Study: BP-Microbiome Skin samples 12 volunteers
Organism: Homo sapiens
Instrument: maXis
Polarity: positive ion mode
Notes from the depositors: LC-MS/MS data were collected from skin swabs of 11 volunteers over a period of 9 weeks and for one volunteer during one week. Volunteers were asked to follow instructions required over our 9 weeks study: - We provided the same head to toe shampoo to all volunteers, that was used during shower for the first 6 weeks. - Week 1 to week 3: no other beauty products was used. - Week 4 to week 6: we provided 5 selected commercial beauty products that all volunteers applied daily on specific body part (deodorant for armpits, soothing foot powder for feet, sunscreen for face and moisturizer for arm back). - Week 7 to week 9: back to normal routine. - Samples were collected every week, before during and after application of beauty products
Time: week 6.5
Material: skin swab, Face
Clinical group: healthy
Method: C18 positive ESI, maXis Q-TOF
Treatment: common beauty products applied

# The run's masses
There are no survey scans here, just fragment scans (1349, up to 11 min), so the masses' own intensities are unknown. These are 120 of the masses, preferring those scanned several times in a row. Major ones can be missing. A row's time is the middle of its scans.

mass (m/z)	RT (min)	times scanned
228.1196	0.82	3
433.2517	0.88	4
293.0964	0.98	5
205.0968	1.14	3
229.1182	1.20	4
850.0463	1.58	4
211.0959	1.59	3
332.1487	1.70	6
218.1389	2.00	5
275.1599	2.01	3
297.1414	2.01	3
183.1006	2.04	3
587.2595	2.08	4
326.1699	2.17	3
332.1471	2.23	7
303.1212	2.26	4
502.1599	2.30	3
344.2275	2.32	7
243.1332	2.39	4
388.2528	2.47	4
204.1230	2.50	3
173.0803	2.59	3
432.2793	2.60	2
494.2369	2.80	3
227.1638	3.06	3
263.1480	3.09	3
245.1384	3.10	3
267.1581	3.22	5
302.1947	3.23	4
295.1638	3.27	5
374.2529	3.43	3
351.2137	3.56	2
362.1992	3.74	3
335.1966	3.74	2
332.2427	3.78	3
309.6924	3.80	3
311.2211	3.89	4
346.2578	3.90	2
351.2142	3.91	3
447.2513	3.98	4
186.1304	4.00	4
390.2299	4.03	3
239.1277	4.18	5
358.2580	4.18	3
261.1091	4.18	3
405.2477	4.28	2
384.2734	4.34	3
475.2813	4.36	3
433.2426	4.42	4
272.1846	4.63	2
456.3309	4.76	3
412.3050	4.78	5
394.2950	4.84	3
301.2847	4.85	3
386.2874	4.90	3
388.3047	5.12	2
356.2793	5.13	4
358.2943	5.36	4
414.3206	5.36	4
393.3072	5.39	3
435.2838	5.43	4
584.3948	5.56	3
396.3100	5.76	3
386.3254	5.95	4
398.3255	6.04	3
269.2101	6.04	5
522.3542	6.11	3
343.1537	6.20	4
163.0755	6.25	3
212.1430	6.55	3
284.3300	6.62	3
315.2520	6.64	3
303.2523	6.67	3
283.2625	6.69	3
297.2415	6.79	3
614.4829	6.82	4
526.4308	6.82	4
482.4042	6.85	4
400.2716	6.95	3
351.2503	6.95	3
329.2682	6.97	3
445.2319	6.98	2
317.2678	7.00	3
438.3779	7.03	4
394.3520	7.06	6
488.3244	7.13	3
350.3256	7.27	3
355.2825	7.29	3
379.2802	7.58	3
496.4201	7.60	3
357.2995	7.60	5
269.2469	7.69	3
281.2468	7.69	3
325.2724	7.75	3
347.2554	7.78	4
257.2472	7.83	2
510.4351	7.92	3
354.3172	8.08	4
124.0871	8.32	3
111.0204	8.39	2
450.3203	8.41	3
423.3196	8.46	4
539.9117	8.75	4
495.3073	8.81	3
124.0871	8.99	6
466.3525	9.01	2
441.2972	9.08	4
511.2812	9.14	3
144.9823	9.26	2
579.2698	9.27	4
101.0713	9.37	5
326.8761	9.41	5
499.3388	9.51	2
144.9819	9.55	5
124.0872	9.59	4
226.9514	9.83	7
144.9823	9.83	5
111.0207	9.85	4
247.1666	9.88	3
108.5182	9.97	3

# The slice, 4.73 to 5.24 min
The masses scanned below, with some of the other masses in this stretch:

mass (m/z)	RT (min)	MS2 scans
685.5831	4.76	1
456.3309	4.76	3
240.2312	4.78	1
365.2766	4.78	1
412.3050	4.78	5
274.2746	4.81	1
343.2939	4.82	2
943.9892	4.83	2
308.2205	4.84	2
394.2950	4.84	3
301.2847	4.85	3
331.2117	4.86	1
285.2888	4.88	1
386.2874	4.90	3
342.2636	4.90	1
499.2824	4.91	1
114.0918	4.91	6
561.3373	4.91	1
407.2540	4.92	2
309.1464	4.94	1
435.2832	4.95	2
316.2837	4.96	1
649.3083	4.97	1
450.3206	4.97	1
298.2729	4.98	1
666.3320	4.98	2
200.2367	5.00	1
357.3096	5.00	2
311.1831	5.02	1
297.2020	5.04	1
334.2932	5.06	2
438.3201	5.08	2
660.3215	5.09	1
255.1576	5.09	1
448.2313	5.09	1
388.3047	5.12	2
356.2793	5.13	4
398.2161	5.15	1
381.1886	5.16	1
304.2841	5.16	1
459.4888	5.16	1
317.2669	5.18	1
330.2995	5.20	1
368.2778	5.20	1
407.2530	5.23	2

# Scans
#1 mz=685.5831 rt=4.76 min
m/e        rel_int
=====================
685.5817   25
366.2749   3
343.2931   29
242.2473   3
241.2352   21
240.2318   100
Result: The ion is C38H77N4O6+.
Annotated peaks: 240.2318: C15H30NO+ | 343.2931: C19H39N2O3+ | 685.5817: C38H77N4O6+ (precursor)

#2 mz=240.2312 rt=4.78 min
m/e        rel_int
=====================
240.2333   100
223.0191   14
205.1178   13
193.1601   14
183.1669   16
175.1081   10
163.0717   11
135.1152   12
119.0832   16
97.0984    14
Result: Tentative composition C15H30NO+. Possibly formed in the source. Much of the strong signal is not assigned to this ion.

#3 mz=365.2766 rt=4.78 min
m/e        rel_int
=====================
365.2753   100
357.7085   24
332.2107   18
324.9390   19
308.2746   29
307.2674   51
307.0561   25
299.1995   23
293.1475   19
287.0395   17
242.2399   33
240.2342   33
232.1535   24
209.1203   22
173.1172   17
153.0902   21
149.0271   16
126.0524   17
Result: Tentative composition C19H38N2NaO3+. This scan alone may not settle the call. Much of the strong signal is not assigned to this ion.

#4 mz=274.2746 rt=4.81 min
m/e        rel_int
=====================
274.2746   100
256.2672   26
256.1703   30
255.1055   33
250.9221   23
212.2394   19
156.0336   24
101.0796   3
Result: Tentative composition C16H36NO2+.

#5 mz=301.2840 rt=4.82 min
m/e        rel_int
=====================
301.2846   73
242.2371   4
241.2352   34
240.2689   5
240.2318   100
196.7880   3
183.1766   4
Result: C17H37N2O2+; most likely C17H36N2O2 as [M+H]+. No structure assigned. This scan alone may not settle the call.
Annotated peaks: 240.2318: C15H30NO+ loss of C2H7NO | 240.2689: C16H34N+ loss of CH3NO2 | 301.2846: C17H37N2O2+ (precursor)
Chance of each structure: lauramidopropyl dimethylamine oxide, CCCCCCCCCCCC(=O)NCCC[N+](C)(C)[O-] as [M+H]+: 23% | N-[3-(2-aminoethoxy)propyl]dodecanamide, CCCCCCCCCCCC(=O)NCCCOCCN as [M+H]+: 6% | 3-(dodecanoylamino)propyl-hydroxy-dimethylazanium, CCCCCCCCCCCC(=O)NCCC[N+](C)(C)O as [M]+: 5% | N-[3-(1-hydroxyethylamino)propyl]dodecanamide, CCCCCCCCCCCC(=O)NCCCNC(C)O as [M+H]+: 4% | N-[3-(2-hydroxyethylamino)propyl]dodecanamide, CCCCCCCCCCCC(=O)NCCCNCCO as [M+H]+: 4% | none of these: 58%

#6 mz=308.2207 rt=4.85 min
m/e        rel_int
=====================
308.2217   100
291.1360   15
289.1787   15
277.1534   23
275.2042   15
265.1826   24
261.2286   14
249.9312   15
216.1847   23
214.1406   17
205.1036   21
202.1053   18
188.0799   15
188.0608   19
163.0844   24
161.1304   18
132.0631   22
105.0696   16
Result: Tentative composition C18H30NO3+. This scan alone may not settle the call. Much of the strong signal is not assigned to this ion.

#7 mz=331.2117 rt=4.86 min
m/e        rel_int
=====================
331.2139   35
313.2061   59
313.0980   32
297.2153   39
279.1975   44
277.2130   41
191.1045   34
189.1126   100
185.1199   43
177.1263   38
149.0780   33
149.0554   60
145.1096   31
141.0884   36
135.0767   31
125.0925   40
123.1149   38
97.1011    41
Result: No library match. No formula scored well. By mass alone: 97.1011 C7H13+.

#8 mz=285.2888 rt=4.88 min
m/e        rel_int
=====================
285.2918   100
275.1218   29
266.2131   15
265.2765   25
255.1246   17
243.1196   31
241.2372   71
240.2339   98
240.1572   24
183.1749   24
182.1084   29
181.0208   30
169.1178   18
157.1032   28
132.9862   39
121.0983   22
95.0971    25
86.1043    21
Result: The ion is C17H37N2O+. This scan alone may not settle the call. Much of the strong signal is not assigned to this ion.

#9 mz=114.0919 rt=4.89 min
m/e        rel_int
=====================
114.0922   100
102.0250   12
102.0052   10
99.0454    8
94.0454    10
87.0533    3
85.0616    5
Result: Tentative composition C6H12NO+.

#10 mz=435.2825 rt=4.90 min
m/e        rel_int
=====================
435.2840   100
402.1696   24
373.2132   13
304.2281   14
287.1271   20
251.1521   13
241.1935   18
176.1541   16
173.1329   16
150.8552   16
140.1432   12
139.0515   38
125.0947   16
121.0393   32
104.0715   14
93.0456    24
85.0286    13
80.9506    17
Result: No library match. Ranked ion formulas (unconfirmed): C24H39N2O5+, score 0.14. By mass alone: 173.1329 C13H17+, 140.1432 C9H18N+, 104.0715 C4H10NO2+, 85.0286 C4H5O2+.

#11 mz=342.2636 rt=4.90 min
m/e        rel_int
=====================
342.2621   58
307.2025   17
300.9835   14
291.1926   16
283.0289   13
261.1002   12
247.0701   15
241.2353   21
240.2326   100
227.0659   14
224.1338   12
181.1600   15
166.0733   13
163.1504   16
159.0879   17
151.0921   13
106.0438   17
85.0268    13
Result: Tentative composition C19H36NO4+. Much of the strong signal is not assigned to this ion.

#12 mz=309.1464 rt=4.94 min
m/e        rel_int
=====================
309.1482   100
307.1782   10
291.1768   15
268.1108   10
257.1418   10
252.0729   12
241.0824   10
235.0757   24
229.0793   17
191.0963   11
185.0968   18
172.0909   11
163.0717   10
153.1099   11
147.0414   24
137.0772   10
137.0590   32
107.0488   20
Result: Tentative composition C20H21O3+. This scan alone may not settle the call.

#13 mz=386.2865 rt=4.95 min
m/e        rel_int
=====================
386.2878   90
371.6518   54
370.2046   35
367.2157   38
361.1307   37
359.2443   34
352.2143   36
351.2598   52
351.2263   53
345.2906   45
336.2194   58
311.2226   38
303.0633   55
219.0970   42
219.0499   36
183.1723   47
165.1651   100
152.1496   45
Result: Tentative composition C21H40NO5+. This scan alone may not settle the call. Much of the strong signal is not assigned to this ion.

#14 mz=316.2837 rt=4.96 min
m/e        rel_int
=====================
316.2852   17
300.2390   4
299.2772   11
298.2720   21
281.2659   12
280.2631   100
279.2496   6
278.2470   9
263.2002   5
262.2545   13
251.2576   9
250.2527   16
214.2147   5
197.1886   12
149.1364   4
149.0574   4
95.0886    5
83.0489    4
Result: Tentative composition C18H38NO3+.
Annotated peaks: 83.0489: C5H7O+ | 197.1886: C13H25O+ | 214.2147: C13H28NO+ | 250.2527: C17H32N+ | 262.2545: C18H32N+ loss of 3 H2O | 280.2631: C18H34NO+ loss of 2 H2O | 298.2720: C18H36NO2+ loss of H2O | 316.2852: C18H38NO3+ (precursor)

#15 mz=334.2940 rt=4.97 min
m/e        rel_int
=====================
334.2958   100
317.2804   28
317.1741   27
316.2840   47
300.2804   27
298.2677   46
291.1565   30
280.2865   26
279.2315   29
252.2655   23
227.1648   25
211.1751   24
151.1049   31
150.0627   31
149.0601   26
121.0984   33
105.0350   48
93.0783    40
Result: Tentative composition C18H40NO4+. This scan alone may not settle the call. Much of the strong signal is not assigned to this ion.

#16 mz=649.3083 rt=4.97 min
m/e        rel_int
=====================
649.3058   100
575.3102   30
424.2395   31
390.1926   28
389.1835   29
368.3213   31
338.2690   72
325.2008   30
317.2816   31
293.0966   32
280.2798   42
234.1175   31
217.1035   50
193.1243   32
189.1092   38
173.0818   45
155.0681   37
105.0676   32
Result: Tentative composition C30H49O15+. This ion alone may not settle the call. Much of the strong signal is not assigned to this ion.

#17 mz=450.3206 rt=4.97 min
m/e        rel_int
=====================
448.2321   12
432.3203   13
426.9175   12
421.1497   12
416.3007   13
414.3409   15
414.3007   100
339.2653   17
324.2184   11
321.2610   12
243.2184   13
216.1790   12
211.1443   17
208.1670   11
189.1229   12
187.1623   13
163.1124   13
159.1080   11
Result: Tentatively glycodeoxycholic acid, CC(CCC(=O)NCC(=O)O)C1CCC2C3CCC4CC(O)CCC4(C)C3CC(O)C12C (C26H43NO5, [M+H]+). Much of the strong signal is not assigned to this ion.

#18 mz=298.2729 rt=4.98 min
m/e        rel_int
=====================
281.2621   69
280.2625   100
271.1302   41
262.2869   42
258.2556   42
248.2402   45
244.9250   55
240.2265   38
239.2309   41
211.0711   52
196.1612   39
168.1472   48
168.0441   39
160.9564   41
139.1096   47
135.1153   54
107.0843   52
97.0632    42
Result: Tentative composition C18H36NO2+. Much of the strong signal is not assigned to this ion.

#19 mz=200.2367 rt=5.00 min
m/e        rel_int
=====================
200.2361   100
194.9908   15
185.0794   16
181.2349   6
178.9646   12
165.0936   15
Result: Tentative composition C13H30N+. This scan alone may not settle the call.

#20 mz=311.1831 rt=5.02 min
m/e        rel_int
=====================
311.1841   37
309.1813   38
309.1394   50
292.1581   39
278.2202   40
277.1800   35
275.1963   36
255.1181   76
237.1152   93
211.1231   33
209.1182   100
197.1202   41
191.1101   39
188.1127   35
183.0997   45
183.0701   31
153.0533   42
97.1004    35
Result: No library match. No formula scored well. Losses from the precursor: C4H8 to 255.1181. By mass alone: 97.1004 C7H13+.

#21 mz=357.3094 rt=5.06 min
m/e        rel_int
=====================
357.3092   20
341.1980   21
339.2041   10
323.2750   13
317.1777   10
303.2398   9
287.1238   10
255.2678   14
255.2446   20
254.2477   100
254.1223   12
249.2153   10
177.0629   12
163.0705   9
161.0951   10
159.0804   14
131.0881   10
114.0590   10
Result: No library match. Ranked ion formulas (unconfirmed): C20H41N2O3+, score 0.12.

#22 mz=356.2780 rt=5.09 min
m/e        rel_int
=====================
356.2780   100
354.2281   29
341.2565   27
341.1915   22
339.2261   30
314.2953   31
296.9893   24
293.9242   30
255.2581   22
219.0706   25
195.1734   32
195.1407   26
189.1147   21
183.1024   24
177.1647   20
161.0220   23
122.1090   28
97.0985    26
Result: Tentative composition C20H38NO4+. This scan alone may not settle the call. Much of the strong signal is not assigned to this ion.

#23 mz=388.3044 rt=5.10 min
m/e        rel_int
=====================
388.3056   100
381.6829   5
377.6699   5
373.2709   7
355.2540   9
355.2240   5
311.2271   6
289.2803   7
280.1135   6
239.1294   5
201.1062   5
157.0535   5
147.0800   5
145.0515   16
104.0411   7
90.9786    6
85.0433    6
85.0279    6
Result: Tentative composition C21H42NO5+. This scan alone may not settle the call.

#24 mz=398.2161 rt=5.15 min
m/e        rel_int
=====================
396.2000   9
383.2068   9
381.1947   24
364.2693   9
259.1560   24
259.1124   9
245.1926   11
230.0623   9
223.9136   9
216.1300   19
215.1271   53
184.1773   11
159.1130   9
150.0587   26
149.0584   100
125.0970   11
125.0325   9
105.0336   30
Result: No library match. No formula scored well. By mass alone: 125.0970 C8H13O+.

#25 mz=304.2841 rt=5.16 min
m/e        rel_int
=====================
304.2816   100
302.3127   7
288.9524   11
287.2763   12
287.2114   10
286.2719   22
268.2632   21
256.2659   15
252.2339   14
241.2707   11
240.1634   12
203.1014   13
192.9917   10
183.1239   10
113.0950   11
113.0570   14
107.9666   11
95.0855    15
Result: Tentative composition C17H38NO3+.

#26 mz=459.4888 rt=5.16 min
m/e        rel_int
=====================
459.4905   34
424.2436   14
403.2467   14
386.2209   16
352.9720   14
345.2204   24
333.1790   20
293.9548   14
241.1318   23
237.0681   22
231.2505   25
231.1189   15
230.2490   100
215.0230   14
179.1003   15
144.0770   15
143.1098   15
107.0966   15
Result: Tentative composition C28H63N2O2+. This scan alone may not settle the call. Much of the strong signal is not assigned to this ion.

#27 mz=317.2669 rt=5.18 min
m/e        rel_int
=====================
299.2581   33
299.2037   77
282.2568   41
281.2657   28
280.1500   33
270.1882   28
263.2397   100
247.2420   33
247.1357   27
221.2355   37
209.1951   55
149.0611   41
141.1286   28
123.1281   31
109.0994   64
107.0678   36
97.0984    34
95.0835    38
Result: Tentative composition C18H37O4+. Much of the strong signal is not assigned to this ion.

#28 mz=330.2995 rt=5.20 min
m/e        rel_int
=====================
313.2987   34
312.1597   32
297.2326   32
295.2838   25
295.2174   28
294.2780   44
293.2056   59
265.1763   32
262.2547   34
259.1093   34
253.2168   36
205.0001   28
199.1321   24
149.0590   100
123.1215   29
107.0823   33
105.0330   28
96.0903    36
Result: Tentative composition C19H40NO3+. Much of the strong signal is not assigned to this ion.

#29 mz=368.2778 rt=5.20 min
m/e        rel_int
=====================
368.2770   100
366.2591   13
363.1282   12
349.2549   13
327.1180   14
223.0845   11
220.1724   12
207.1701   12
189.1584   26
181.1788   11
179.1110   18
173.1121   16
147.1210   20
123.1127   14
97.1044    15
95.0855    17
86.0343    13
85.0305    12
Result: Tentative composition C21H38NO4+. This scan alone may not settle the call. Much of the strong signal is not assigned to this ion.

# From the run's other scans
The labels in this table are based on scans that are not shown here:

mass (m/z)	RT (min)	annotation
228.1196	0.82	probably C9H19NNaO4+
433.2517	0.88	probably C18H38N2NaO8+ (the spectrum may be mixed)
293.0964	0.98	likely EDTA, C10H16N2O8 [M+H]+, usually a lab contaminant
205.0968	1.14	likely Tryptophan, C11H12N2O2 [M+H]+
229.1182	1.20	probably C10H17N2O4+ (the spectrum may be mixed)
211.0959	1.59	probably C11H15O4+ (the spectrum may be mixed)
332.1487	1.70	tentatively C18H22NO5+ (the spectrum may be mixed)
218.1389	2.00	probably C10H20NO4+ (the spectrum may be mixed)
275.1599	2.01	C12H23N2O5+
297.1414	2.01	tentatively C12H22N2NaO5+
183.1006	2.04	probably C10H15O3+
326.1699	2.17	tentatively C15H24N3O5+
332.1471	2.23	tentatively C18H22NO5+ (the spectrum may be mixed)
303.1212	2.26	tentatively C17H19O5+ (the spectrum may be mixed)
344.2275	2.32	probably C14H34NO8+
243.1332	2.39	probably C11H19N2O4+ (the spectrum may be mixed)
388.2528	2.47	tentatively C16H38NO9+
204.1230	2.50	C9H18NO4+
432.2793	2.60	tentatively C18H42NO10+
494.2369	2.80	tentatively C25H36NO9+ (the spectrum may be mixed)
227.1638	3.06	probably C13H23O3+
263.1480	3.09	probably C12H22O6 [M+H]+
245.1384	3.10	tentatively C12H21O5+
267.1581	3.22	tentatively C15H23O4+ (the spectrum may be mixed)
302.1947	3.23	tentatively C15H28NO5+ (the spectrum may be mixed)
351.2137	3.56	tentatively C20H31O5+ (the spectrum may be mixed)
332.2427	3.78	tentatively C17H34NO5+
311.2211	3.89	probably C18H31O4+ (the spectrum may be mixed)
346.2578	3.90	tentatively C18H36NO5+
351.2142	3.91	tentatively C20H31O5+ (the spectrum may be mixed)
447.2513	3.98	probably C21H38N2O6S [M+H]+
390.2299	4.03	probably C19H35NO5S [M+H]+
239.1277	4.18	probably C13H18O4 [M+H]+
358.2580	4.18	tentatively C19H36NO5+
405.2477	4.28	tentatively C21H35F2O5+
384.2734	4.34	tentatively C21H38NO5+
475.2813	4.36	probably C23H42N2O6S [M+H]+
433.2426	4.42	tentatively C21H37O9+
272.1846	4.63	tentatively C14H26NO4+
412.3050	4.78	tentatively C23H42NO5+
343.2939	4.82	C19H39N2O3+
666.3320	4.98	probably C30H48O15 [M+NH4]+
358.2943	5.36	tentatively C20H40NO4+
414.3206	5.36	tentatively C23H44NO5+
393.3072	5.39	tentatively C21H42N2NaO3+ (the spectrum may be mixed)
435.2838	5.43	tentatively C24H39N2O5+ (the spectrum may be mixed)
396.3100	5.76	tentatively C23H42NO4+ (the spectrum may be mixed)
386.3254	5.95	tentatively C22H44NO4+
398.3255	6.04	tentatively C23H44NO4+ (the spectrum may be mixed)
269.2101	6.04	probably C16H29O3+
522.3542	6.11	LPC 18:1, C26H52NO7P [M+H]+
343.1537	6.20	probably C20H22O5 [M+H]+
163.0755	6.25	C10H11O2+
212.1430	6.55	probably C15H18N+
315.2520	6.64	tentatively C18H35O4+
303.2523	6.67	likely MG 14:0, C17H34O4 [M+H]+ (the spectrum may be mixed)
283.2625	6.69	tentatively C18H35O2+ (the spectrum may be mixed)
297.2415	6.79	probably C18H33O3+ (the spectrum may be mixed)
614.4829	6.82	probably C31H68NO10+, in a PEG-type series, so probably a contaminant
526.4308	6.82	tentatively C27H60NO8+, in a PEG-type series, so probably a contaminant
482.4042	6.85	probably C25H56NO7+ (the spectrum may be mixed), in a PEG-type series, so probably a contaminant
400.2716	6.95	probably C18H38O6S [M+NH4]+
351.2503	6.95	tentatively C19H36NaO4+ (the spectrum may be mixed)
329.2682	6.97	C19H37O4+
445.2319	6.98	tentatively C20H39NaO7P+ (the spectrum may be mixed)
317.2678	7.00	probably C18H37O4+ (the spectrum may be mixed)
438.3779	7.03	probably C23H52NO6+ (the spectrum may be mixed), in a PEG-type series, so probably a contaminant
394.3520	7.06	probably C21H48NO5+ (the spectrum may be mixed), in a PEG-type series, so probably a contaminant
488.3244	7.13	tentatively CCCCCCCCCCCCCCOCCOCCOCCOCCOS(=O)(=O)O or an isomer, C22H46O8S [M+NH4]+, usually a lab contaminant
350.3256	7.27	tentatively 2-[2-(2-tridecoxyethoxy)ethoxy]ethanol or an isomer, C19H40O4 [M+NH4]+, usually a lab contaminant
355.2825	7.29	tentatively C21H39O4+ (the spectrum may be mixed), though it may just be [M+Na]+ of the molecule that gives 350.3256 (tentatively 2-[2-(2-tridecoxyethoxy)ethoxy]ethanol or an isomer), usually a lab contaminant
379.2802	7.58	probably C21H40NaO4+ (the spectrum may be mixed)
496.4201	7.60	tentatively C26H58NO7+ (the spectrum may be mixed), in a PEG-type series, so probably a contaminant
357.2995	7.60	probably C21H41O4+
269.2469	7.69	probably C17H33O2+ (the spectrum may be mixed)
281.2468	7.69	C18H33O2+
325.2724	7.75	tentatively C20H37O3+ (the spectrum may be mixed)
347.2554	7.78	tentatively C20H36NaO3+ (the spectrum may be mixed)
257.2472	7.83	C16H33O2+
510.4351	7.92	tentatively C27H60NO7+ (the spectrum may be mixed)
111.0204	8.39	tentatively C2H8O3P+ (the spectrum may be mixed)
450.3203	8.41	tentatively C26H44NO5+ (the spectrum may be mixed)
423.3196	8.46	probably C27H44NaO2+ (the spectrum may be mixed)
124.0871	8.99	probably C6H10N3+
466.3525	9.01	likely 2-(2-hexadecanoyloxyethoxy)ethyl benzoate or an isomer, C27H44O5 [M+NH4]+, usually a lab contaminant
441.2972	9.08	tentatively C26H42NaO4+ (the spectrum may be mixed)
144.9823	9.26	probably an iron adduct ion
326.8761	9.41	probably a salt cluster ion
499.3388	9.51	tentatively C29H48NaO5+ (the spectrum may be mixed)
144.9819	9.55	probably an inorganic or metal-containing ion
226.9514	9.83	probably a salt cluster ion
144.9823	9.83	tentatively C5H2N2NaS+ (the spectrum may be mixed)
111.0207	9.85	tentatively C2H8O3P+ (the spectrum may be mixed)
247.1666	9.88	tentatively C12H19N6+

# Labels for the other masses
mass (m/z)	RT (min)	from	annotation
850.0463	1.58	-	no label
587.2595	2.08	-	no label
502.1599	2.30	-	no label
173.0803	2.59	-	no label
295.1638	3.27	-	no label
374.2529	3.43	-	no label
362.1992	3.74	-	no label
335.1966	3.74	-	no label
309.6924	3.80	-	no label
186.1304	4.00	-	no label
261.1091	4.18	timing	probably [M+Na]+ of the molecule that gives 239.1277 (C13H18O4)
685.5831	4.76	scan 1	C38H77N4O6+
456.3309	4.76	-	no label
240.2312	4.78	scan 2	tentatively C15H30NO+ (the spectrum may be mixed)
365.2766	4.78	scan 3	tentatively C19H38N2NaO3+ (the spectrum may be mixed)
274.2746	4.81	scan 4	tentatively C16H36NO2+
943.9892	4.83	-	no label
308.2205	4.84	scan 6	tentatively C18H30NO3+ (the spectrum may be mixed)
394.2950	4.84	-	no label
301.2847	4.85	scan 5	probably C17H36N2O2 [M+H]+
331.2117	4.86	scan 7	no label
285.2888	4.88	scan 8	probably C17H37N2O+ (the spectrum may be mixed)
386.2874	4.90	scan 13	tentatively C21H40NO5+ (the spectrum may be mixed)
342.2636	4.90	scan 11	tentatively C19H36NO4+ (the spectrum may be mixed)
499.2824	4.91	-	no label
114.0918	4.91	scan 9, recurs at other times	tentatively C6H12NO+ (perhaps background, or a peak's tail)
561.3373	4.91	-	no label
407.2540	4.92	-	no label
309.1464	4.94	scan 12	tentatively C20H21O3+
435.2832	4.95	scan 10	no label
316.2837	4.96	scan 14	tentatively C18H38NO3+
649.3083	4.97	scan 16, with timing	probably [M+H]+ of the molecule that gives 666.3320 (C30H48O15)
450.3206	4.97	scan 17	tentatively glycodeoxycholic acid, C26H43NO5 [M+H]+ (the spectrum may be mixed)
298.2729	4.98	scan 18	tentatively C18H36NO2+ (the spectrum may be mixed)
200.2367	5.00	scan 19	tentatively C13H30N+
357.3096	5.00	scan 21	no label
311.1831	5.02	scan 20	no label
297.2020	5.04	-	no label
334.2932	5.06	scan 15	tentatively C18H40NO4+ (the spectrum may be mixed)
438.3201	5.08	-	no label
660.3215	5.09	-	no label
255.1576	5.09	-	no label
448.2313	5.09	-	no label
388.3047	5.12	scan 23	tentatively C21H42NO5+
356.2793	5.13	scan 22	tentatively C20H38NO4+ (the spectrum may be mixed)
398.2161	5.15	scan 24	no label
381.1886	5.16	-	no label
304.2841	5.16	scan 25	tentatively C17H38NO3+
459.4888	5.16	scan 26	tentatively C28H63N2O2+ (the spectrum may be mixed)
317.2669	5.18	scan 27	tentatively C18H37O4+ (the spectrum may be mixed)
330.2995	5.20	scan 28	tentatively C19H40NO3+ (the spectrum may be mixed)
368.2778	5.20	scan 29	tentatively C21H38NO4+ (the spectrum may be mixed)
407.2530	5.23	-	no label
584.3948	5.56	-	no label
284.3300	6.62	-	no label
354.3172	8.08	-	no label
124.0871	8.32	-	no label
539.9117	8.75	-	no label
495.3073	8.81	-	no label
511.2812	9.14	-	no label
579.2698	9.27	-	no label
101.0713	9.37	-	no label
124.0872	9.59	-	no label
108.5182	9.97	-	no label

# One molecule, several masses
- At 4.18 min, 2 masses probably come from one molecule, C13H18O4: 239.1277 [M+H]+ and 261.1091 [M+Na]+.
- At 4.98 min, 2 masses probably come from one molecule, C30H48O15: 666.3320 [M+NH4]+ and 649.3083 [M+H]+.